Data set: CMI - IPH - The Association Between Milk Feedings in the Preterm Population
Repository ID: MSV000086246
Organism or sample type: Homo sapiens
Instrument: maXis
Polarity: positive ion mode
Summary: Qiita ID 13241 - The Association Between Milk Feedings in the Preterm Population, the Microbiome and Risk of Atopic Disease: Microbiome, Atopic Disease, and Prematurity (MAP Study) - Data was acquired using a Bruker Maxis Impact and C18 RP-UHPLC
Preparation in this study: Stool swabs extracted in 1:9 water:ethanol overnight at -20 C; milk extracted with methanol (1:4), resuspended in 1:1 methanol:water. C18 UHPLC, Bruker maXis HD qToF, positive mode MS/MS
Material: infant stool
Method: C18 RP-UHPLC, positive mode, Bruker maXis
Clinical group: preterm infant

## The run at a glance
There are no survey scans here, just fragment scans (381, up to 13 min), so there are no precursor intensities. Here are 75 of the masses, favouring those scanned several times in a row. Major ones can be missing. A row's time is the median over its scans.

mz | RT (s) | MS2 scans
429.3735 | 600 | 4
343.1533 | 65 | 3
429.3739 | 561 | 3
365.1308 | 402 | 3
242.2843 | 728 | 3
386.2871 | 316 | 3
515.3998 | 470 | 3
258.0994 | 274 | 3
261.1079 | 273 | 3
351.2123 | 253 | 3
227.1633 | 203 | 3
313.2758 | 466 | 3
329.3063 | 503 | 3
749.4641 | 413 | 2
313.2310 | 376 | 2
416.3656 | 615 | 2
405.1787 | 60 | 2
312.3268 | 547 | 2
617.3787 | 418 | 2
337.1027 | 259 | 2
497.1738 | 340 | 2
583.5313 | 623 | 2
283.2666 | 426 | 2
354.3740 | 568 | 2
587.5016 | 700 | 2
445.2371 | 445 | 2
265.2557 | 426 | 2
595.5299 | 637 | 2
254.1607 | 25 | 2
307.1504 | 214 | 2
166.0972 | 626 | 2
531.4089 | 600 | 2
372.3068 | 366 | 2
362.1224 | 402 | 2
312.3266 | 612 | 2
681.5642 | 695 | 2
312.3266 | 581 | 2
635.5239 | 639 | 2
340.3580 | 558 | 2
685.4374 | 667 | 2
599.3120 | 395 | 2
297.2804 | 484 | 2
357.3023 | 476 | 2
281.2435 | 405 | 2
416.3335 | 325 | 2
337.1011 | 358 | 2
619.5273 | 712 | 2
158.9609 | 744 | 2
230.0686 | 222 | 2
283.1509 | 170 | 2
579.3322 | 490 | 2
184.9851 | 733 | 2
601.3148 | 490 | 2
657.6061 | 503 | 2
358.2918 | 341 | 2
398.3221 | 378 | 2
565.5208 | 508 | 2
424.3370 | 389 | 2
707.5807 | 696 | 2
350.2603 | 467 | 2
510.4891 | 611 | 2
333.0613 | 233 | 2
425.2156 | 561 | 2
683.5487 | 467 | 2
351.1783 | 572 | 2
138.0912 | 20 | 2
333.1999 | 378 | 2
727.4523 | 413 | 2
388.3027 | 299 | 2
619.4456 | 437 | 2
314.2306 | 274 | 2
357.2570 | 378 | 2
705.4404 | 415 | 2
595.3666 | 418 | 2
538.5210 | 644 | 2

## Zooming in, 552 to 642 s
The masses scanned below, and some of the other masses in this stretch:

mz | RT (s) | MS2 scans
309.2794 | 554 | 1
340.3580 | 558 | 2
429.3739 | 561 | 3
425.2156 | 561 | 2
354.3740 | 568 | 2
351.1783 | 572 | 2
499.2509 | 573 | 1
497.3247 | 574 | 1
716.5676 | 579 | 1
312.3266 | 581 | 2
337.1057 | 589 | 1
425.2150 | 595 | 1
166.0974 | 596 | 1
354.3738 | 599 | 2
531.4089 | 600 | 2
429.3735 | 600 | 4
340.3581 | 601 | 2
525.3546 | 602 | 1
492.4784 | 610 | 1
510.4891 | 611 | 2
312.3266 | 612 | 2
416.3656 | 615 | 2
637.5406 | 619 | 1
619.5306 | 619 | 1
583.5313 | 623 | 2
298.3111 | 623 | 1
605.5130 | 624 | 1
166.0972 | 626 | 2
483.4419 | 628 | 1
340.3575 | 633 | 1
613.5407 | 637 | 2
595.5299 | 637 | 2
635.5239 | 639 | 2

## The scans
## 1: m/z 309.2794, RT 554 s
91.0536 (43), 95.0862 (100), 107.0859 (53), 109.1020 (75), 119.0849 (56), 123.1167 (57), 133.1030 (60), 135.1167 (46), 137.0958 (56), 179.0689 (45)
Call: Ion formula C20H37O2+; adduct and structure open. Confidence 0.98.
Peak formulas, by exact mass:
- m/z 137.0958 C9H13O+
- m/z 135.1167 C10H15+
- m/z 133.1030 C10H13+
- m/z 123.1167 C9H15+
- m/z 119.0849 C9H11+
- m/z 109.1020 C8H13+
- m/z 107.0859 C8H11+
- m/z 95.0862 C7H11+
- m/z 91.0536 C7H7+

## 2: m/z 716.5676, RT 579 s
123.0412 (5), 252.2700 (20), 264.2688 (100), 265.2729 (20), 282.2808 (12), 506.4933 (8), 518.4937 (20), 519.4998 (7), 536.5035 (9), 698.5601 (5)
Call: C40H78NO9+; most likely C40H77NO9 as [M+H]+. No structure assigned. Confidence 0.97. Likely class: Sphingolipids.
Peak formulas, by exact mass:
- m/z 698.5601 C40H76NO8+ loss of H2O
- m/z 536.5035 C34H66NO3+
- m/z 518.4937 C34H64NO2+
- m/z 506.4933 C33H64NO2+
- m/z 282.2808 C18H36NO+
- m/z 264.2688 C18H34N+
- m/z 252.2700 C17H34N+

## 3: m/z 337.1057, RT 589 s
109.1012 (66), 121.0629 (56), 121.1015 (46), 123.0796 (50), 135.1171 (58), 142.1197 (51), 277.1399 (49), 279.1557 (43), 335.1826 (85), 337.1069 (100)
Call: Best ion formula, uncertain: C18H18NaO5+. This scan alone may not settle the call. Confidence 0.76.
Peak formulas, by exact mass:
- m/z 337.1069 C18H18NaO5+ precursor
- m/z 135.1171 C10H15+
- m/z 121.1015 C9H13+
- m/z 109.1012 C8H13+

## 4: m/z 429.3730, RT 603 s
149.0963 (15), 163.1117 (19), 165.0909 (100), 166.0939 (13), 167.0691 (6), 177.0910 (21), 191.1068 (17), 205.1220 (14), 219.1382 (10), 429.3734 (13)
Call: Ion formula C29H49O2+; adduct and structure open. Confidence 0.99. Likely class: Prenol lipids.
Peak formulas, by exact mass:
- m/z 429.3734 C29H49O2+ precursor
- m/z 219.1382 C14H19O2+
- m/z 205.1220 C13H17O2+
- m/z 191.1068 C12H15O2+
- m/z 177.0910 C11H13O2+
- m/z 165.0909 C10H13O2+
- m/z 163.1117 C11H15O+
- m/z 149.0963 C10H13O+
Candidates, with the chance of each:
- Cc1c(C)c2c(c(C)c1O)C=CC(C)(CCCC(C)CCCC(C)CCCC(C)C)O2 as [M+H]+ (0.12)
- Tocopherylquinone, CC1=C(C)C(=O)C(CCC(C)(O)CCCC(C)CCCC(C)CCCC(C)C)=C(C)C1=O as [M+H-H2O]+ (0.09)
- Cc1c(C)c2c(c(C)c1O)CCC(C)(CCCC(C)CCCC(C)CCCC(C)(C)O)O2 as [M+H-H2O]+ (0.04)
- 13-hydroxy-alpha-tocopherol, Cc1c(C)c2c(c(C)c1O)CCC(C)(CCCC(C)CCCC(C)CCCC(C)CO)O2 as [M+H-H2O]+ (0.03)
- not listed (0.72)

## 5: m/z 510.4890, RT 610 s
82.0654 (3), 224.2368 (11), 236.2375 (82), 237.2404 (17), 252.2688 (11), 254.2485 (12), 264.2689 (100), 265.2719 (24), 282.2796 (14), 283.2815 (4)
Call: Tentatively the lipid Cer 32:1;O2 (C32H63NO3, [M+H]+). Confidence 0.60.
Peak formulas, by exact mass:
- m/z 282.2796 C18H36NO+
- m/z 264.2689 C18H34N+
- m/z 254.2485 C16H32NO+
- m/z 252.2688 C17H34N+
- m/z 236.2375 C16H30N+
- m/z 224.2368 C15H30N+

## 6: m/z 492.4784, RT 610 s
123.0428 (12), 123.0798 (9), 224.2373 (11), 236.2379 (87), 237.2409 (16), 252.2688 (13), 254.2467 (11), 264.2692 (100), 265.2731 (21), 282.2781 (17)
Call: Elutes with scan 5, and together they fit one molecule, C32H63NO3, as [M+H]+ there and [M+H-H2O]+ here. Tentatively the lipid Cer 32:1;O2 (C32H63NO3, [M+H-H2O]+). Confidence 0.63.
Peak formulas, by exact mass:
- m/z 282.2781 C18H36NO+
- m/z 264.2692 C18H34N+
- m/z 254.2467 C16H32NO+
- m/z 252.2688 C17H34N+
- m/z 236.2379 C16H30N+
- m/z 224.2373 C15H30N+
- m/z 123.0798 C8H11O+
- m/z 123.0428 C7H7O2+

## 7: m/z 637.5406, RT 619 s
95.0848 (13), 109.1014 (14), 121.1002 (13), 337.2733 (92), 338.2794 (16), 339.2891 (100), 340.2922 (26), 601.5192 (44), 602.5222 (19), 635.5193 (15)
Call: Best ion formula, uncertain: C39H73O6+.
Peak formulas, by exact mass:
- m/z 601.5192 C39H69O4+ loss of 2 H2O
- m/z 339.2891 C21H39O3+
- m/z 337.2733 C21H37O3+
- m/z 121.1002 C9H13+
- m/z 109.1014 C8H13+
- m/z 95.0848 C7H11+

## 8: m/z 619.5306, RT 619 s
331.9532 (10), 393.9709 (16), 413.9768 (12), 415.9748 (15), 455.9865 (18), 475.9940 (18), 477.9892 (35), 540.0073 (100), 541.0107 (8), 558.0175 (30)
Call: Best ion formula, uncertain: C39H71O5+. Some main peaks are unassigned, so the spectrum may be mixed.

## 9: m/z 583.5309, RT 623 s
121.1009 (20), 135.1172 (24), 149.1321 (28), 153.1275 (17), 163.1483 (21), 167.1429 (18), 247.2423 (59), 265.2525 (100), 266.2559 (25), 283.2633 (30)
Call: C36H71O5+; most likely C36H70O5 as [M+H]+. No structure assigned. Confidence 0.93. Likely class: Fatty Acyls.
Peak formulas, by exact mass:
- m/z 283.2633 C18H35O2+
- m/z 265.2525 C18H33O+
- m/z 247.2423 C18H31+
- m/z 167.1429 C11H19O+
- m/z 163.1483 C12H19+
- m/z 153.1275 C10H17O+
- m/z 149.1321 C11H17+
- m/z 135.1172 C10H15+
- m/z 121.1009 C9H13+
Candidates for C36H70O5 [M+H]+, with the chance of each:
- 12-(12-hydroxyoctadecanoyloxy)octadecanoic acid, CCCCCCC(O)CCCCCCCCCCC(=O)OC(CCCCCC)CCCCCCCCCCC(=O)O (0.15)
- 12-(7-hydroxyoctadecanoyloxy)octadecanoic acid, CCCCCCCCCCCC(O)CCCCCC(=O)OC(CCCCCC)CCCCCCCCCCC(=O)O (0.08)
- 8-hydroxyoctadecanoyl 8-hydroxyoctadecanoate, CCCCCCCCCCC(O)CCCCCCC(=O)OC(=O)CCCCCCC(O)CCCCCCCCCC (0.05)
- not listed (0.72)

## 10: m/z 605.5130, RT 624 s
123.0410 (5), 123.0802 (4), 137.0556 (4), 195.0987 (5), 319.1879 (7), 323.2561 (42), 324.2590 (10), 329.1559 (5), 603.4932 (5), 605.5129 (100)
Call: Comes out with scan 9, and the two masses fit one molecule, C36H70O5, as [M+H]+ there and [M+Na]+ here. So this ion is probably C36H70NaO5+.
Peak formulas, by exact mass:
- m/z 605.5129 C36H70NaO5+ precursor
- m/z 195.0987 C9H16NaO3+
- m/z 137.0556 C6H10NaO2+
- m/z 123.0802 C8H11O+
- m/z 123.0410 C5H8NaO2+

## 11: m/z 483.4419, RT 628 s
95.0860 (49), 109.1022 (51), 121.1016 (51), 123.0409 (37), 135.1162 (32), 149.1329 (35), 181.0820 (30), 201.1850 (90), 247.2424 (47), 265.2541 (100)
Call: C30H59O4+; most likely C30H58O4 as [M+H]+. No structure assigned. Confidence 0.87. Likely class: Fatty Acyls. This scan alone may not settle the call.
Peak formulas, by exact mass:
- m/z 265.2541 C18H33O+
- m/z 247.2424 C18H31+
- m/z 201.1850 C12H25O2+
- m/z 149.1329 C11H17+
- m/z 135.1162 C10H15+
- m/z 121.1016 C9H13+
- m/z 109.1022 C8H13+
- m/z 95.0860 C7H11+
Candidates for C30H58O4 [M+H]+, with the chance of each:
- 10-dodecanoyloxyoctadecanoic acid, CCCCCCCCCCCC(=O)OC(CCCCCCCC)CCCCCCCCC(=O)O (0.13)
- 12-dodecanoyloxyoctadecanoic acid, CCCCCCCCCCCC(=O)OC(CCCCCC)CCCCCCCCCCC(=O)O (0.06)
- 11-dodecanoyloxyoctadecanoic acid, CCCCCCCCCCCC(=O)OC(CCCCCCC)CCCCCCCCCC(=O)O (0.04)
- FAHFA 30:0, CCCCCCCCCCCC(=O)OC(CCCCCCCCC)CCCCCCCC(=O)O (0.03)
- 13-dodecanoyloxyoctadecanoic acid, CCCCCCCCCCCC(=O)OC(CCCCC)CCCCCCCCCCCC(=O)O (0.03)
- not listed (0.71)

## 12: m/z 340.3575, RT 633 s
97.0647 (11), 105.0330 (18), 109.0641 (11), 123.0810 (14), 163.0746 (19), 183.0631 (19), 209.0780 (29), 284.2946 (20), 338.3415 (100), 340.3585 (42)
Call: Ion formula C22H46NO+; adduct and structure open. This scan alone may not settle the call.

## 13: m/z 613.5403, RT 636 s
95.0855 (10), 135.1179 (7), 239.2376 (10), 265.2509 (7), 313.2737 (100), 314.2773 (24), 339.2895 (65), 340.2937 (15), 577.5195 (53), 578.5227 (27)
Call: Tentatively CCCCCCCCCCCCCCCC(=O)OC(CCCCCCCCCCC)CCCCCC(=O)OCC(O)CO or a related isomer (C37H72O6, [M+H]+). Confidence 0.52.
Peak formulas, by exact mass:
- m/z 577.5195 C37H69O4+ loss of 2 H2O
- m/z 339.2895 C21H39O3+
- m/z 313.2737 C19H37O3+
- m/z 265.2509 C18H33O+
- m/z 239.2376 C16H31O+
- m/z 135.1179 C10H15+
- m/z 95.0855 C7H11+

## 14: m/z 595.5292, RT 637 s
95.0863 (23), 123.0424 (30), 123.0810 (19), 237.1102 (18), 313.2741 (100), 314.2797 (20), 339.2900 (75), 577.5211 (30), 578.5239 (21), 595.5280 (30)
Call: Elutes with scan 13, and the two masses fit one molecule, C37H72O6, as [M+H]+ there and [M+H-H2O]+ here. So this ion is probably C37H71O5+.
Peak formulas, by exact mass:
- m/z 595.5280 C37H71O5+ precursor
- m/z 577.5211 C37H69O4+ loss of H2O
- m/z 339.2900 C21H39O3+
- m/z 313.2741 C19H37O3+
- m/z 123.0810 C8H11O+
- m/z 123.0424 C7H7O2+
- m/z 95.0863 C7H11+

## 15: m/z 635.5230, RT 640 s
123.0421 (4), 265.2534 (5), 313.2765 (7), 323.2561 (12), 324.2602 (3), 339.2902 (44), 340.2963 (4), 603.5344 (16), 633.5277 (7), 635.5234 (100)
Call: Elutes with scan 13, and the two masses fit one molecule, C37H72O6, as [M+H]+ there and [M+Na]+ here. Tentatively CCCCCCCCCCCCCCCC(=O)OC(CCCCCCCCCCC)CCCCCC(=O)OCC(O)CO or a related isomer (C37H72O6, [M+Na]+). This ion alone may not settle the call. Confidence 0.51.
Peak formulas, by exact mass:
- m/z 635.5234 C37H72NaO6+ precursor
- m/z 313.2765 C19H37O3+
- m/z 265.2534 C18H33O+
- m/z 123.0421 C5H8NaO2+

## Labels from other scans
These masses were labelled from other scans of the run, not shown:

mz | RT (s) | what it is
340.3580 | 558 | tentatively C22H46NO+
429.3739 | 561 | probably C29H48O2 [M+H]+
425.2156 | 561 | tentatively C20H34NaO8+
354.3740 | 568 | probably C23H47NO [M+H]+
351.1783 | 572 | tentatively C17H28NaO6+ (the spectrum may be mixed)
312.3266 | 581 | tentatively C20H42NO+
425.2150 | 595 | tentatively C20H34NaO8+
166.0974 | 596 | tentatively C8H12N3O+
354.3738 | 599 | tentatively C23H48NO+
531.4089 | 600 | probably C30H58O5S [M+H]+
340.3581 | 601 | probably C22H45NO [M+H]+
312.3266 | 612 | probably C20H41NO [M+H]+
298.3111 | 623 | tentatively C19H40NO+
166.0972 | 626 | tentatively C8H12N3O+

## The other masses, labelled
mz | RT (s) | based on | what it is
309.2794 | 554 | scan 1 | C20H37O2+
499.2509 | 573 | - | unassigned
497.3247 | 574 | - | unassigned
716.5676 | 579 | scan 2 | probably C40H77NO9 [M+H]+
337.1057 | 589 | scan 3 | tentatively C18H18NaO5+
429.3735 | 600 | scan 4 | C29H49O2+
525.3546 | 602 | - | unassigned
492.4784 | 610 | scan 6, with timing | probably [M+H-H2O]+ of the molecule that gives 510.4891 (tentatively Cer 32:1;O2)
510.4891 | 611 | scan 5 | tentatively Cer 32:1;O2, C32H63NO3 [M+H]+
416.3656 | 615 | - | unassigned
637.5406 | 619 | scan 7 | tentatively C39H73O6+
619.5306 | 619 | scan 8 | tentatively C39H71O5+ (the spectrum may be mixed)
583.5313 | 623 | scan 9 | probably C36H70O5 [M+H]+
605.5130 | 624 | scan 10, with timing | probably [M+Na]+ of the molecule that gives 583.5313 (C36H70O5)
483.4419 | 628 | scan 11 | probably C30H58O4 [M+H]+
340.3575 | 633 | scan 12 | probably C22H46NO+
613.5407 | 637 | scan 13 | tentatively CCCCCCCCCCCCCCCC(=O)OC(CCCCCCCCCCC)CCCCCC(=O)OCC(O)CO or an isomer, C37H72O6 [M+H]+
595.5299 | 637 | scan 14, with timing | probably [M+H-H2O]+ of the molecule that gives 613.5407 (C37H72O6)
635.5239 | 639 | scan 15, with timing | probably [M+Na]+ of the molecule that gives 613.5407 (C37H72O6)

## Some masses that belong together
- At 611 s, 2 masses probably come from one molecule, tentatively Cer 32:1;O2 (C32H63NO3): 510.4891 [M+H]+ and 492.4784 [M+H-H2O]+.
- At 623 s, 2 masses probably come from one molecule, C36H70O5: 583.5313 [M+H]+ and 605.5130 [M+Na]+.
- At 637 s, 3 masses probably come from one molecule, tentatively CCCCCCCCCCCCCCCC(=O)OC(CCCCCCCCCCC)CCCCCC(=O)OCC(O)CO or an isomer (C37H72O6): 613.5407 [M+H]+, 635.5239 [M+Na]+ and 595.5299 [M+H-H2O]+.